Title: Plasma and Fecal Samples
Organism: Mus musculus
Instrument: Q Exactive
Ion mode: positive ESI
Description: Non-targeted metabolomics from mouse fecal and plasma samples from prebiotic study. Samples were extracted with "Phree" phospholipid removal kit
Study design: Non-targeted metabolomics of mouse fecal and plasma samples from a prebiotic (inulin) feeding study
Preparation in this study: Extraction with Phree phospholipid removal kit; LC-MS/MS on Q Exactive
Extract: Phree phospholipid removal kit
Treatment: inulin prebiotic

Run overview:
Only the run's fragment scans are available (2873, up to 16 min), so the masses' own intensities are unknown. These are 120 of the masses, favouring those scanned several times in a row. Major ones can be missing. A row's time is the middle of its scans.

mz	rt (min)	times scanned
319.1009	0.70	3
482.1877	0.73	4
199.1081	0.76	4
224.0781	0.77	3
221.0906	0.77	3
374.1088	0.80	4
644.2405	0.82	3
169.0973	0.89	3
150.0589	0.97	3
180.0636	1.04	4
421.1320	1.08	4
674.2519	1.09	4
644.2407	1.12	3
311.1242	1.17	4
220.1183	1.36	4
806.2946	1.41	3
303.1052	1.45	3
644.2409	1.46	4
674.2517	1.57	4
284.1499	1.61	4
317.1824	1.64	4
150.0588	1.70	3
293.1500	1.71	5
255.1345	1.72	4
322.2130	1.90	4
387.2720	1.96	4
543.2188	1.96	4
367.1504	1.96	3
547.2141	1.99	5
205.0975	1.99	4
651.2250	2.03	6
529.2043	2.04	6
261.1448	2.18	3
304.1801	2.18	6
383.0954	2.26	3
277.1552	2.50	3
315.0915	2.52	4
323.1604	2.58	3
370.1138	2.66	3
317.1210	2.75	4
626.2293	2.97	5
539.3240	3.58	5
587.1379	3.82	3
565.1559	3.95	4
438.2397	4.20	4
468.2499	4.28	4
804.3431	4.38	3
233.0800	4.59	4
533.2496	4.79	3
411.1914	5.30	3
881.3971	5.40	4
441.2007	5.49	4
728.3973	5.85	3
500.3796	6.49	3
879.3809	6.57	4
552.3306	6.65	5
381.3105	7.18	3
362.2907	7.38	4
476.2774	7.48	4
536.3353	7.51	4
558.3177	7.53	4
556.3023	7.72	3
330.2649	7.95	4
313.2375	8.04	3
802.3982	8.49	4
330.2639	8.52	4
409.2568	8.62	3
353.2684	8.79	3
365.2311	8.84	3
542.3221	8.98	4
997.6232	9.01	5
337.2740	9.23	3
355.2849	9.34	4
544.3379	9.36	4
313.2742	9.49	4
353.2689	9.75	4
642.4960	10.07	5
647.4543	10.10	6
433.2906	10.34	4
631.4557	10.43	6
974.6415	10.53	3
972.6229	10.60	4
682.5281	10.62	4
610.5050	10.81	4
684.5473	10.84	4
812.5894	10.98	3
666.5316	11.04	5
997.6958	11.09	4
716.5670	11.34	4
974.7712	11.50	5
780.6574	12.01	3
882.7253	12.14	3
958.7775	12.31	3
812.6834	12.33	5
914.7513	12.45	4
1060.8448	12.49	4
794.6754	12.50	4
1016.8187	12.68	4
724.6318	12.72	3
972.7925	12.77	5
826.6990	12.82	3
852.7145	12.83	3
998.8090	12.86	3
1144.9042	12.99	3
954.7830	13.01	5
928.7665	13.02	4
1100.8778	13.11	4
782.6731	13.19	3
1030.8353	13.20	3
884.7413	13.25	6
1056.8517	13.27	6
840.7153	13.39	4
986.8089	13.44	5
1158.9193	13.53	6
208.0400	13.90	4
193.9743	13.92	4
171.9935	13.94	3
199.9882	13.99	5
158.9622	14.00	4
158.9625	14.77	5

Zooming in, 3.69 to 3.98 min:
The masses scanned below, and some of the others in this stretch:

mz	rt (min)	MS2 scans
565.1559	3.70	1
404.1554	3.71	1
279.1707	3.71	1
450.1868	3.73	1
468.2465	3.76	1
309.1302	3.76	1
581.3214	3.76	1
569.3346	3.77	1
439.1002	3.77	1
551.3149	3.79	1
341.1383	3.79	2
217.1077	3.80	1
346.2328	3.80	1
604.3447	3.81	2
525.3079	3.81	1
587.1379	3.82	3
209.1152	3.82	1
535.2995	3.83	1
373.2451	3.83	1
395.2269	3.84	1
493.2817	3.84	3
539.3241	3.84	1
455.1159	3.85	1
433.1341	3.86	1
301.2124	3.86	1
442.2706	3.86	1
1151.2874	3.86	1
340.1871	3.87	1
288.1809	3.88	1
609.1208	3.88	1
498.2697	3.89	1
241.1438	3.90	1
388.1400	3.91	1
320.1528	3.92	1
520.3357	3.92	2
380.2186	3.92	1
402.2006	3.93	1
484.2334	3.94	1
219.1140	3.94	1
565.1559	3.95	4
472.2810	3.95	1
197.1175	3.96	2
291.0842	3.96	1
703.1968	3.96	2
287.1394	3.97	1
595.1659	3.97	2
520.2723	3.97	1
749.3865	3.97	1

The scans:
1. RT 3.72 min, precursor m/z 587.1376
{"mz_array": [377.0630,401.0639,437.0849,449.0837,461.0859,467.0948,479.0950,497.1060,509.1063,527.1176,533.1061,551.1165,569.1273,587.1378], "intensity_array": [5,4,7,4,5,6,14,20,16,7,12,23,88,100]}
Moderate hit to Schaftoside, O=c1cc(-c2ccc(O)cc2)oc2c(C3OCC(O)C(O)C3O)c(O)c(C3OC(CO)C(O)C(O)C3O)c(O)c12; C26H28O14 as [M+Na]+. The formula is firmer than the structure. Ambiguous: Isoschaftoside (O=c1cc(-c2ccc(O)cc2)oc2c(C3OC(CO)C(O)C(O)C3O)c(O)c(C3OCC(O)C(O)C3O)c(O)c12) fits too. Class: Phenylpropanoids and polyketides / Flavonoids.
Peaks: 377.0630 = C19H14NaO7+; 437.0849 = C21H18NaO9+; 449.0837 = C22H18NaO9+; 467.0948 = C22H20NaO10+; 479.0950 = C23H20NaO10+; 497.1060 = C23H22NaO11+ loss of C3H6O3; 509.1063 = C24H22NaO11+ loss of C2H6O3; 527.1176 = C24H24NaO12+ loss of C2H4O2; 569.1273 = C26H26NaO13+ loss of H2O; 587.1378 = C26H28NaO14+ precursor

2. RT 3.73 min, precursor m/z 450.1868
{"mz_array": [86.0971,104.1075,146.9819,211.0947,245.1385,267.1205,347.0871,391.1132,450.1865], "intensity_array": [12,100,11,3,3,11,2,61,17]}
Tentatively the lipid LPC 9:1;O2 (C17H34NO9P, [M+Na]+). (p = 0.52).
Peaks: 86.0971 = C5H12N+; 104.1075 = C5H14NO+; 146.9819 = C2H5NaO4P+; 267.1205 = C12H20NaO5+; 391.1132 = C14H25NaO9P+ loss of C3H9N; 450.1865 = C17H34NNaO9P+ precursor

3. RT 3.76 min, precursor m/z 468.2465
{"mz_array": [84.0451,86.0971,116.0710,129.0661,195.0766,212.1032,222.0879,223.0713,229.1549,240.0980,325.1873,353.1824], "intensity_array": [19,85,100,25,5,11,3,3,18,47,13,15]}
Ion C21H34N5O7+, likely [M+H]+ of C21H33N5O7; structure open. (p = 0.98). Likely class: Polypeptides.
Peaks: 84.0451 = C4H6NO+; 86.0971 = C5H12N+; 116.0710 = C5H10NO2+; 129.0661 = C5H9N2O2+; 195.0766 = C9H11N2O3+; 212.1032 = C9H14N3O3+; 229.1549 = C11H21N2O3+; 240.0980 = C10H14N3O4+; 325.1873 = C15H25N4O4+; 353.1824 = C16H25N4O5+
Possible structures for C21H33N5O7 [M+H]+ (probability): 0.19 CCC(C)C(NC(=O)C(CCC(N)=O)NC(=O)C1CCC(=O)N1)C(=O)N1CCCC1C(=O)O (in silico); 0.81 something else

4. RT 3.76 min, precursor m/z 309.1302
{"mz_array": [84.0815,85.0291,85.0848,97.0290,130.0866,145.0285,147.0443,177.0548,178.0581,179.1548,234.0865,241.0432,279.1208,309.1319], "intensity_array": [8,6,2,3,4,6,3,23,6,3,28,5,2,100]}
Ion formula probably C11H21N2O8+. The call may need more than this one scan. (p = 0.56).
Peaks: 84.0815 = C5H10N+; 85.0291 = C4H5O2+; 97.0290 = C5H5O2+; 130.0866 = C6H12NO2+; 145.0285 = C9H5O2+; 147.0443 = C9H7O2+; 177.0548 = C10H9O3+; 279.1208 = C10H19N2O7+ loss of CH2O; 309.1319 = C11H21N2O8+ precursor
Possible structures for C11H20N2O8 [M+H]+ (probability): 0.26 NC(=O)CCC(NCC(=O)C(O)C(O)C(O)CO)C(=O)O; 0.74 something else

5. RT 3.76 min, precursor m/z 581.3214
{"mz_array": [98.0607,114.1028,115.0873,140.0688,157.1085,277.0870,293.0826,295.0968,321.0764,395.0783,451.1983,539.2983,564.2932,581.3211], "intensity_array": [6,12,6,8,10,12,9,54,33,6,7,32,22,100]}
Ion C29H41N8O5+, likely [M+H]+ of C29H40N8O5; structure open. (p = 0.95). Likely class: 2-arylbenzofuran flavonoids.
Peaks: 98.0607 = C5H8NO+; 114.1028 = C5H12N3+; 115.0873 = C5H11N2O+; 157.1085 = C6H13N4O+; 277.0870 = C18H13O3+; 295.0968 = C18H15O4+; 321.0764 = C19H13O5+; 451.1983 = C24H27N4O5+; 539.2983 = C28H39N6O5+ loss of CH2N2; 564.2932 = C29H38N7O5+ loss of NH3; 581.3211 = C29H41N8O5+ precursor
Possible structures for C29H40N8O5 [M+H]+ (probability): 0.46 Hordatine B, COc1cc(C=CC(=O)NCCCCNC(=N)N)cc2c1OC(c1ccc(O)cc1)C2C(=O)NCCCCNC(=N)N; 0.04 COc1cc(C2Oc3ccc(C=CC(=O)NCCCCNC(=N)N)cc3C2C(=O)NCCCCNC(=N)N)ccc1O (in silico); 0.50 something else

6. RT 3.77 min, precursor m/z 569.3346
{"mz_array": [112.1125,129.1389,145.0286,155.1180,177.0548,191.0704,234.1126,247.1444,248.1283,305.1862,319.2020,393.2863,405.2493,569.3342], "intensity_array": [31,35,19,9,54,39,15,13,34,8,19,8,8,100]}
Ion C31H45N4O6+, likely [M+H]+ of C31H44N4O6; structure open. (p = 0.92). Likely class: Cinnamic acids and derivatives.
Peaks: 112.1125 = C7H14N+; 129.1389 = C7H17N2+; 145.0286 = C9H5O2+; 155.1180 = C8H15N2O+; 177.0548 = C10H9O3+; 191.0704 = C11H11O3+; 234.1126 = C13H16NO3+; 247.1444 = C14H19N2O2+; 248.1283 = C14H18NO3+; 305.1862 = C17H25N2O3+; 319.2020 = C18H27N2O3+; 393.2863 = C21H37N4O3+; 405.2493 = C21H33N4O4+; 569.3342 = C31H45N4O6+ precursor
Possible structures for C31H44N4O6 [M+H]+ (probability): 0.06 COc1cc(C=CC(=O)N(CCCN)CCCCNCCCNC(=O)C=Cc2ccc(OC)c(OC)c2)ccc1O (in silico); 0.05 COc1cc(C=CC(=O)N(CCCN)CCCCN(CCCN)C(=O)C=Cc2ccc(OC)c(OC)c2)ccc1O (in silico); 0.89 something else

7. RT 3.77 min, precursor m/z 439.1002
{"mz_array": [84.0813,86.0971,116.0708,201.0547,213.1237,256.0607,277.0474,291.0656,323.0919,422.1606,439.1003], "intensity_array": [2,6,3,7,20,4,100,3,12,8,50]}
Ion C21H20NaO9+, likely [M+Na]+ of C21H20O9; structure open. (p = 0.80).
Peaks: 201.0547 = C12H9O3+; 277.0474 = C15H10NaO4+; 323.0919 = C19H15O5+; 439.1003 = C21H20NaO9+ precursor
Possible structures for C21H20O9 [M+Na]+ (probability): 0.17 Cc1cc(O)c2c(c1)C(=O)c1cccc(OC3OC(CO)C(O)C(O)C3O)c1C2=O; 0.09 Chrysophanein, Cc1cc(OC2OC(CO)C(O)C(O)C2O)c2c(c1)C(=O)c1cccc(O)c1C2=O; 0.04 Toringin, O=c1cc(-c2ccccc2)oc2cc(O)cc(OC3OC(CO)C(O)C(O)C3O)c12; 0.70 something else

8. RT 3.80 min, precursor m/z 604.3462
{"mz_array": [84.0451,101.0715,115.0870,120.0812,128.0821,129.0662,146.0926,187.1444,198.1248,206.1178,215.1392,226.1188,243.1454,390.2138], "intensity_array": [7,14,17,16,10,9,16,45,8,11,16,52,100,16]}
By mass alone: 146.0926 C5H12N3O2+, 129.0662 C5H9N2O2+, 128.0821 C5H10N3O+, 120.0812 C8H10N+, 115.0870 C5H11N2O+, 101.0715 C4H9N2O+, 84.0451 C4H6NO+. Possible markers: 120.0812 (phenylalanine immonium). No confident formula. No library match.

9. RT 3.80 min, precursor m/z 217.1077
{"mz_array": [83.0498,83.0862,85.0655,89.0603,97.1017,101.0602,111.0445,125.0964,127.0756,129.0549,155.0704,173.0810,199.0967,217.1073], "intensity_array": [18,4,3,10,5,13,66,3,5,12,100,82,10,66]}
Composition C10H17O5+; not identified further. (p = 0.99).
Peaks: 83.0498 = C5H7O+; 89.0603 = C4H9O2+; 97.1017 = C7H13+; 101.0602 = C5H9O2+; 111.0445 = C6H7O2+; 127.0756 = C7H11O2+ loss of C3H6O3; 129.0549 = C6H9O3+ loss of C4H8O2; 155.0704 = C8H11O3+ loss of C2H6O2; 173.0810 = C8H13O4+ loss of C2H4O; 199.0967 = C10H15O4+ loss of H2O; 217.1073 = C10H17O5+ precursor

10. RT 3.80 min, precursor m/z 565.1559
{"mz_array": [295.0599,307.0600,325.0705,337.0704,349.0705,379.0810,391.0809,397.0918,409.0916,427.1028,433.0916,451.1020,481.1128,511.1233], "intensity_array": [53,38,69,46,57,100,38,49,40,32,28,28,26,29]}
Level 2: Isoschaftoside | C26H28O14 | [M+H]+ | O=c1cc(-c2ccc(O)cc2)oc2c(C3OC(CO)C(O)C(O)C3O)c(O)c(C3OCC(O)C(O)C3O)c(O)c12 Ambiguous: Schaftoside (O=c1cc(-c2ccc(O)cc2)oc2c(C3OCC(O)C(O)C3O)c(O)c(C3OC(CO)C(O)C(O)C3O)c(O)c12) fits too. Class: Phenylpropanoids and polyketides / Flavonoids.
Peaks: 295.0599 = C17H11O5+; 307.0600 = C18H11O5+; 325.0705 = C18H13O6+; 337.0704 = C19H13O6+; 397.0918 = C21H17O8+; 427.1028 = C22H19O9+; 433.0916 = C24H17O8+; 451.1020 = C24H19O9+; 481.1128 = C25H21O10+; 511.1233 = C26H23O11+ loss of 3 H2O

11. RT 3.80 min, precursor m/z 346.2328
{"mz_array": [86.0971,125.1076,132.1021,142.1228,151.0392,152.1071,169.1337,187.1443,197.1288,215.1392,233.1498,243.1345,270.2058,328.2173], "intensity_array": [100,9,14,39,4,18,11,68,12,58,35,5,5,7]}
Ion C16H32N3O5+, likely [M+H]+ of C16H31N3O5; structure open. (p = 0.95). Likely class: Polypeptides.
Peaks: 86.0971 = C5H12N+; 125.1076 = C7H13N2+; 132.1021 = C6H14NO2+; 142.1228 = C8H16NO+; 152.1071 = C9H14NO+; 169.1337 = C9H17N2O+; 187.1443 = C9H19N2O2+; 197.1288 = C10H17N2O2+; 215.1392 = C10H19N2O3+; 233.1498 = C10H21N2O4+; 243.1345 = C11H19N2O4+; 270.2058 = C15H28NO3+ loss of CH4N2O2
Possible structures for C16H31N3O5 [M+H]+ (probability): 0.13 Thr-Ile-Ile, CCC(C)C(NC(=O)C(NC(=O)C(N)C(C)O)C(C)CC)C(=O)O; 0.07 Thr-Ile-Leu, CCC(C)C(NC(=O)C(N)C(C)O)C(=O)NC(CC(C)C)C(=O)O; 0.05 Thr-Leu-Ile, CCC(C)C(NC(=O)C(CC(C)C)NC(=O)C(N)C(C)O)C(=O)O; 0.75 something else

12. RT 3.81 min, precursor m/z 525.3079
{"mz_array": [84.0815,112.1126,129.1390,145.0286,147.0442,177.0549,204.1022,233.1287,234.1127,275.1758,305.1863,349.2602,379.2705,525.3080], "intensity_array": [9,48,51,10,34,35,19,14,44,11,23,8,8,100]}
[M+H]+ of C29H40N4O5; a weak lead is COc1cc(C=CC(=O)N(CCCNCCCCNCCCN)C(=O)C=Cc2ccc(O)cc2)ccc1O or something close to it. (p = 0.52).
Peaks: 84.0815 = C5H10N+; 112.1126 = C7H14N+; 129.1390 = C7H17N2+; 145.0286 = C9H5O2+; 147.0442 = C9H7O2+; 177.0549 = C10H9O3+; 204.1022 = C12H14NO2+; 233.1287 = C13H17N2O2+; 234.1127 = C13H16NO3+; 275.1758 = C16H23N2O2+; 305.1863 = C17H25N2O3+; 349.2602 = C19H33N4O2+; 379.2705 = C20H35N4O3+; 525.3080 = C29H41N4O5+ precursor
Possible structures for C29H40N4O5 [M+H]+ (probability): 0.35 COc1cc(C=CC(=O)N(CCCNCCCCNCCCN)C(=O)C=Cc2ccc(O)cc2)ccc1O; 0.65 something else

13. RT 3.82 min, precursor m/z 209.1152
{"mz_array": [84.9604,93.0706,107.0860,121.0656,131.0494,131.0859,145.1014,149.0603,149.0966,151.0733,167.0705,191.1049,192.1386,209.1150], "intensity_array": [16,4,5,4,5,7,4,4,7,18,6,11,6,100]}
Losses from the precursor: H2O to 191.1049. No confident formula. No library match.

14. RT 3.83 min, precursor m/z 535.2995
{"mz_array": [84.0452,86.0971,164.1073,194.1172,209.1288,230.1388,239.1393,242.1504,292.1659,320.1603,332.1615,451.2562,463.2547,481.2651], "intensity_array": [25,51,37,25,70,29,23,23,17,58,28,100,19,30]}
By mass alone: 86.0971 C5H12N+, 84.0452 C4H6NO+. Possible markers: 86.0971 (leucine or isoleucine immonium), 84.0452 (glutamate or glutamine fragment). No confident formula. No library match.

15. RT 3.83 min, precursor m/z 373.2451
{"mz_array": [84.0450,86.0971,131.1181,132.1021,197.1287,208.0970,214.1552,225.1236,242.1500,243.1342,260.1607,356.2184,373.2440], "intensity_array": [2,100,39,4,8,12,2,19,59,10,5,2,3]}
[M+H]+ of C17H32N4O5; a weak lead is Gln-Leu-Ile, CCC(C)C(NC(=O)C(CC(C)C)NC(=O)C(N)CCC(N)=O)C(=O)O or something close to it. (p = 0.51).
Peaks: 86.0971 = C5H12N+; 131.1181 = C6H15N2O+; 197.1287 = C10H17N2O2+; 225.1236 = C11H17N2O3+; 242.1500 = C11H20N3O3+; 243.1342 = C11H19N2O4+; 260.1607 = C11H22N3O4+; 373.2440 = C17H33N4O5+ precursor

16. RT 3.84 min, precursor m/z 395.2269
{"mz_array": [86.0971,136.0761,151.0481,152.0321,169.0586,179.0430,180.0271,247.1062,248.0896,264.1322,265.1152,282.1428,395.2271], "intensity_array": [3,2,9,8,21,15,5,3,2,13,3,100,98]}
Appears at about the same time as scan 15, and the two masses fit one molecule, C17H32N4O5, as [M+H]+ there and [M+Na]+ here. That would make the ion C17H32N4NaO5+.
Peaks: 151.0481 = C5H8N2NaO2+; 152.0321 = C5H7NNaO3+; 169.0586 = C5H10N2NaO3+; 179.0430 = C6H8N2NaO3+; 180.0271 = C6H7NNaO4+; 264.1322 = C11H19N3NaO3+; 282.1428 = C11H21N3NaO4+; 395.2271 = C17H32N4NaO5+ precursor

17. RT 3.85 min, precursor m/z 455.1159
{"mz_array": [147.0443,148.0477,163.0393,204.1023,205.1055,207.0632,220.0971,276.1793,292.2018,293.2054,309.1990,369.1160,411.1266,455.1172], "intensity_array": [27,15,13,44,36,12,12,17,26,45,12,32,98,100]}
Composition C18H24NaO12+; not identified further. Another ion of the same compound would help confirm this.

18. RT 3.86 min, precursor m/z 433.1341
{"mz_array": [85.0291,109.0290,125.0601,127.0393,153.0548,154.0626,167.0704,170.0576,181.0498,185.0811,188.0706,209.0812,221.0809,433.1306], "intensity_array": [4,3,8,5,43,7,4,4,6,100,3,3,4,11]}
Ion C18H25O12+, likely [M+H]+ of C18H24O12; structure open. (p = 0.92).
Peaks: 85.0291 = C4H5O2+; 125.0601 = C7H9O2+; 127.0393 = C6H7O3+; 153.0548 = C8H9O3+; 167.0704 = C9H11O3+; 181.0498 = C9H9O4+; 185.0811 = C9H13O4+; 221.0809 = C12H13O4+; 433.1306 = C18H25O12+ precursor
Possible structures for C18H24O12 [M+H]+ (probability): 0.23 COc1cc(OC2OC(COC(=O)CC(=O)O)C(O)C(O)C2O)cc(OC)c1OC (in silico); 0.77 something else

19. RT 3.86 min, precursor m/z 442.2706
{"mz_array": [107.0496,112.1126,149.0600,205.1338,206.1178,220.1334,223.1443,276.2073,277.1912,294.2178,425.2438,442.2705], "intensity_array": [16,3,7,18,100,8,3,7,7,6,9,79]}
Ion C25H36N3O4+, likely [M+H]+ of C25H35N3O4; structure open. (p = 0.86). Likely class: Phenols.
Peaks: 107.0496 = C7H7O+; 149.0600 = C9H9O2+; 205.1338 = C12H17N2O+; 206.1178 = C12H16NO2+; 220.1334 = C13H18NO2+; 276.2073 = C16H26N3O+; 277.1912 = C16H25N2O2+; 294.2178 = C16H28N3O2+; 425.2438 = C25H33N2O4+ loss of NH3; 442.2705 = C25H36N3O4+ precursor
Possible structures for C25H35N3O4 [M+H]+ (probability): 0.11 NCCCCN(CCCNC(=O)CCc1ccc(O)cc1)C(=O)CCc1ccc(O)cc1 (in silico); 0.05 O=C(CCc1ccc(O)cc1)NCCCCNCCCNC(=O)CCc1ccc(O)cc1 (in silico); 0.84 something else

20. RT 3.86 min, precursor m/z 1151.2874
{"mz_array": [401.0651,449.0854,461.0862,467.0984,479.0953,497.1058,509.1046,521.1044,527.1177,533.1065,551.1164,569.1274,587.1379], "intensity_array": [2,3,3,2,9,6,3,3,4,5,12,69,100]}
Elutes with scan 10, and the two masses fit one molecule, C26H28O14, as [M+H]+ there and [2M+Na]+ here. So this ion is probably C52H56NaO28+.

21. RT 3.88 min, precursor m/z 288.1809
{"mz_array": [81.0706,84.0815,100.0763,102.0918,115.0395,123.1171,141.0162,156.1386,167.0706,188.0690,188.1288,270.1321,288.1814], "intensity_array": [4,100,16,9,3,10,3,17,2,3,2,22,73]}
Ion C14H26NO5+, likely [M+H]+ of C14H25NO5; structure open. (p = 0.76).
Peaks: 84.0815 = C5H10N+; 100.0763 = C5H10NO+; 102.0918 = C5H12NO+; 123.1171 = C9H15+; 156.1386 = C9H18NO+; 288.1814 = C14H26NO5+ precursor

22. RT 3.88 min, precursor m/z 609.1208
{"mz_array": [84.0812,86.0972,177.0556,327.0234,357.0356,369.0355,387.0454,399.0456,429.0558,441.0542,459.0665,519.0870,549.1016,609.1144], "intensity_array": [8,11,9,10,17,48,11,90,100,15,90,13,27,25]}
Elutes with scan 10, and together they fit one molecule, C26H28O14, as [M+H]+ there and [M+2Na-H]+ here. Going by this scan only: Losses from the precursor: C2H4O2 to 549.1016, C6H12O6 to 429.0558. By mass alone: 86.0972 C5H12N+, 84.0812 C5H10N+. Tentative formulas, best first: C25H25N2O16+ 0.24. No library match.

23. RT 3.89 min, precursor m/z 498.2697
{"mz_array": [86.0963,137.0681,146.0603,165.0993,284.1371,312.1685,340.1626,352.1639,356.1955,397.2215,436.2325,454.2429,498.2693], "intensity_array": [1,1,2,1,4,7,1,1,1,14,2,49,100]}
Ion C24H37N5NaO5+, likely [M+Na]+ of C24H37N5O5; structure open. (p = 0.96).
Peaks: 146.0603 = C9H8NO+; 397.2215 = C20H30N4NaO3+; 436.2325 = C22H31N5NaO3+ loss of C2H6O2; 454.2429 = C22H33N5NaO4+ loss of C2H4O; 498.2693 = C24H37N5NaO5+ precursor

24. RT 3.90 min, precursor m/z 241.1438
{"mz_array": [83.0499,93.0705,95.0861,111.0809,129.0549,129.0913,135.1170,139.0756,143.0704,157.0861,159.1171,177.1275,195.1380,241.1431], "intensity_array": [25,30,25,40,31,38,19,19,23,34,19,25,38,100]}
Formula C13H20O4 ([M+H]+), rings plus double bonds: 4. No structure assigned.
Peaks: 83.0499 = C5H7O+; 93.0705 = C7H9+; 95.0861 = C7H11+; 111.0809 = C7H11O+; 129.0549 = C6H9O3+; 129.0913 = C7H13O2+; 135.1170 = C10H15+; 139.0756 = C8H11O2+; 143.0704 = C7H11O3+ loss of C6H10O; 157.0861 = C8H13O3+ loss of C5H8O; 159.1171 = C12H15+; 177.1275 = C12H17O+ loss of CH2O2 + H2O; 195.1380 = C12H19O2+ loss of CH2O2; 241.1431 = C13H21O4+ precursor

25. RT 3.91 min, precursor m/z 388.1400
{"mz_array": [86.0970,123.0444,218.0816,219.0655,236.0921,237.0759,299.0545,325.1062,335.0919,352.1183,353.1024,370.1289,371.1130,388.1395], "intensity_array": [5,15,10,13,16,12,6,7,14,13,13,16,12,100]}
Ion formula probably C20H22NO7+. (p = 0.85).
Peaks: 123.0444 = C7H7O2+; 218.0816 = C12H12NO3+; 219.0655 = C12H11O4+; 236.0921 = C12H14NO4+; 237.0759 = C12H13O5+; 299.0545 = C16H11O6+ loss of C4H11NO; 325.1062 = C19H17O5+ loss of CH5NO2; 335.0919 = C20H15O5+ loss of 2 H2O + NH3; 352.1183 = C20H18NO5+ loss of 2 H2O; 353.1024 = C20H17O6+ loss of H2O + NH3; 370.1289 = C20H20NO6+ loss of H2O; 371.1130 = C20H19O7+ loss of NH3; 388.1395 = C20H22NO7+ precursor

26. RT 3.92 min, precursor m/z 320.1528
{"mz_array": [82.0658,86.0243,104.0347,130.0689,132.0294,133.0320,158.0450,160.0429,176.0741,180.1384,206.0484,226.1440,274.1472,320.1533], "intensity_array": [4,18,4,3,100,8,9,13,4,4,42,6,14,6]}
Ion C14H26NO5S+, likely [M+H]+ of C14H25NO5S; structure open. (p = 0.93). Likely class: Carboxylic acids and derivatives.
Peaks: 86.0243 = C3H4NO2+; 104.0347 = C3H6NO3+; 132.0294 = C4H6NO4+; 158.0450 = C6H8NO4+; 160.0429 = C6H10NO2S+; 176.0741 = C7H14NO2S+; 180.1384 = C11H18NO+; 206.0484 = C7H12NO4S+; 226.1440 = C12H20NO3+ loss of C2H6O2S; 274.1472 = C13H24NO3S+ loss of CH2O2; 320.1533 = C14H26NO5S+ precursor
Possible structures for C14H25NO5S [M+H]+ (probability): 0.17 CCCCCC(=O)CC(NC(CCSC)C(=O)O)C(=O)O (in silico); 0.83 something else

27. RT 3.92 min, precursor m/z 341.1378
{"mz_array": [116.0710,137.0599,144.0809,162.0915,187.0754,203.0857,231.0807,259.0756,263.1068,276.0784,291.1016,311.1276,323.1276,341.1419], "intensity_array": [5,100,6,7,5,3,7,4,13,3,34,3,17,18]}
Composition C20H21O5+; not identified further. (p = 1.00).
Peaks: 137.0599 = C8H9O2+; 187.0754 = C12H11O2+; 231.0807 = C17H11O+; 259.0756 = C18H11O2+; 263.1068 = C18H15O2+ loss of C2H6O3; 291.1016 = C19H15O3+; 323.1276 = C20H19O4+ loss of H2O; 341.1419 = C20H21O5+ precursor
Possible structures for C20H22O6 [M+H-H2O]+ (probability): 0.24 pinoresinol, COc1cc(C2OCC3C(c4ccc(O)c(OC)c4)OCC23)ccc1O; 0.03 Dehydrodiconiferyl alcohol, COc1cc(C2Oc3c(OC)cc(C=CCO)cc3C2CO)ccc1O; 0.73 something else

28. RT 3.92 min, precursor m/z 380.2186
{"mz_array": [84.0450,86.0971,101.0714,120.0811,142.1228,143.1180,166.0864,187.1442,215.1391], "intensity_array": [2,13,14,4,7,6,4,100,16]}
Ion C19H30N3O5+, likely [M+H]+ of C19H29N3O5; structure open. (p = 1.00). Likely class: Polypeptides.
Peaks: 86.0971 = C5H12N+; 101.0714 = C4H9N2O+; 120.0811 = C8H10N+; 142.1228 = C8H16NO+; 143.1180 = C7H15N2O+; 187.1442 = C9H19N2O2+; 215.1391 = C10H19N2O3+
Possible structures for C19H29N3O5 [M+H]+ (probability): 0.44 Thr-Ile-Phe, CCC(C)C(NC(=O)C(N)C(C)O)C(=O)NC(Cc1ccccc1)C(=O)O; 0.07 Thr-Leu-Phe, CC(C)CC(NC(=O)C(N)C(C)O)C(=O)NC(Cc1ccccc1)C(=O)O; 0.49 something else

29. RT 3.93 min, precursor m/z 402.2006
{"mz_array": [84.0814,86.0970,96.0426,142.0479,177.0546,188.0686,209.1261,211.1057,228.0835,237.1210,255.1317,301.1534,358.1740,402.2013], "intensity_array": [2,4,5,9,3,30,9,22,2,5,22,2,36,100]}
Appears at about the same time as scan 28, and together they fit one molecule, C19H29N3O5, as [M+H]+ there and [M+Na]+ here. [M+Na]+ of C19H29N3O5; a weak lead is Ile-Thr-Phe, CCC(C)C(N)C(=O)NC(C(=O)NC(Cc1ccccc1)C(=O)O)C(C)O or something close to it. (p = 0.52). Likely class: Polypeptides.
Peaks: 84.0814 = C5H10N+; 86.0970 = C5H12N+; 96.0426 = C3H7NNaO+; 142.0479 = C4H9NNaO3+; 177.0546 = C10H9O3+; 188.0686 = C9H11NNaO2+; 209.1261 = C9H18N2NaO2+; 211.1057 = C8H16N2NaO3+; 237.1210 = C10H18N2NaO3+; 255.1317 = C10H20N2NaO4+; 301.1534 = C15H22N2NaO3+; 358.1740 = C17H25N3NaO4+ loss of C2H4O; 402.2013 = C19H29N3NaO5+ precursor

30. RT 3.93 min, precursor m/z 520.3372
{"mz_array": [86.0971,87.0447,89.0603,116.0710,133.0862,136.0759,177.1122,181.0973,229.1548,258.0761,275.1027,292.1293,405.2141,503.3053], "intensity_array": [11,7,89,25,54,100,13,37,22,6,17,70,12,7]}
By mass alone: 116.0710 C5H10NO2+, 89.0603 C4H9O2+, 87.0447 C4H7O2+, 86.0971 C5H12N+. Possible markers: 89.0603 (polyethylene glycol unit). No confident formula. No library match.

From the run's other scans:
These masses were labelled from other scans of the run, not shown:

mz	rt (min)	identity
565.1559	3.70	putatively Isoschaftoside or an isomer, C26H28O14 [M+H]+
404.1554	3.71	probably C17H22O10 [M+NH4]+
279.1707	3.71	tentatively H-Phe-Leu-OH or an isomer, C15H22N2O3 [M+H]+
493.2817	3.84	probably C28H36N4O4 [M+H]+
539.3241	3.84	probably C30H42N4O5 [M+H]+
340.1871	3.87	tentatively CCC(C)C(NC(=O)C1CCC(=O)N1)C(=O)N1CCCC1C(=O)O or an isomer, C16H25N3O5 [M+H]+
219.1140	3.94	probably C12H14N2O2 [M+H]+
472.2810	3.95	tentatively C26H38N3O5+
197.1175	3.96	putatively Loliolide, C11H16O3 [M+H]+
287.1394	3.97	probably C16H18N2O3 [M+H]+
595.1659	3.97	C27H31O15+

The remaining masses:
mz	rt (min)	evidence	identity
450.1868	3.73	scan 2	tentatively LPC 9:1;O2, C17H34NO9P [M+Na]+
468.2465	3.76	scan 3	probably C21H33N5O7 [M+H]+
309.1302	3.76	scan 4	tentatively C11H21N2O8+
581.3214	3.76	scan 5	probably C29H40N8O5 [M+H]+
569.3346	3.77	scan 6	probably C31H44N4O6 [M+H]+
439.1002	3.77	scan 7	probably C21H20O9 [M+Na]+
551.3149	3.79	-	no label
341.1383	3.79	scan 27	C20H21O5+
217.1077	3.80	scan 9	C10H17O5+
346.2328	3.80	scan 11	probably C16H31N3O5 [M+H]+
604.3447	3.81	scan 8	no label
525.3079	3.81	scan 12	tentatively COc1cc(C=CC(=O)N(CCCNCCCCNCCCN)C(=O)C=Cc2ccc(O)cc2)ccc1O or an isomer, C29H40N4O5 [M+H]+
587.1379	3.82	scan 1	tentatively Schaftoside or an isomer, C26H28O14 [M+Na]+
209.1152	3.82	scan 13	no label
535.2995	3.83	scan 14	no label
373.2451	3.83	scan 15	tentatively Gln-Leu-Ile or an isomer, C17H32N4O5 [M+H]+
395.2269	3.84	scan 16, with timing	probably [M+Na]+ of the molecule that gives 373.2451 (tentatively Gln-Leu-Ile or an isomer)
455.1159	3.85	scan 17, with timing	probably [M+Na]+ of the molecule that gives 433.1341 (C18H24O12)
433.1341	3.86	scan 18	probably C18H24O12 [M+H]+
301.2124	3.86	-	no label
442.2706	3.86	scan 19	probably C25H35N3O4 [M+H]+
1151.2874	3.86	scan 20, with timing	probably [2M+Na]+ of the molecule that gives 565.1559 (putatively Isoschaftoside or an isomer)
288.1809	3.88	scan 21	probably C14H25NO5 [M+H]+
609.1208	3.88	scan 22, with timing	probably [M+2Na-H]+ of the molecule that gives 565.1559 (putatively Isoschaftoside or an isomer)
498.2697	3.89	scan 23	probably C24H37N5O5 [M+Na]+
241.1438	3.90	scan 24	probably C13H20O4 [M+H]+
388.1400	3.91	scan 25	tentatively C20H22NO7+
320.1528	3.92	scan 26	probably C14H25NO5S [M+H]+
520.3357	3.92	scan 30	no label
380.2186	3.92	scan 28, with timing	probably [M+H]+ of the molecule that gives 402.2006 (tentatively Ile-Thr-Phe or an isomer)
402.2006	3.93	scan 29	tentatively Ile-Thr-Phe or an isomer, C19H29N3O5 [M+Na]+
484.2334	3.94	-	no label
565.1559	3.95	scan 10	putatively Isoschaftoside or an isomer, C26H28O14 [M+H]+
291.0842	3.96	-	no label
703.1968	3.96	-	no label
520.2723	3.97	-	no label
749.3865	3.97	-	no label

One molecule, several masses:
- At 3.83 min, 2 masses probably come from one molecule, tentatively Gln-Leu-Ile or an isomer (C17H32N4O5): 373.2451 [M+H]+ and 395.2269 [M+Na]+.
- At 3.86 min, 2 masses probably come from one molecule, C18H24O12: 433.1341 [M+H]+ and 455.1159 [M+Na]+.
- At 3.93 min, 2 masses probably come from one molecule, tentatively Ile-Thr-Phe or an isomer (C19H29N3O5): 402.2006 [M+Na]+ and 380.2186 [M+H]+.
- At 3.95 min, 3 masses probably come from one molecule, putatively Isoschaftoside or an isomer (C26H28O14): 565.1559 [M+H]+, 609.1208 [M+2Na-H]+ and 1151.2874 [2M+Na]+.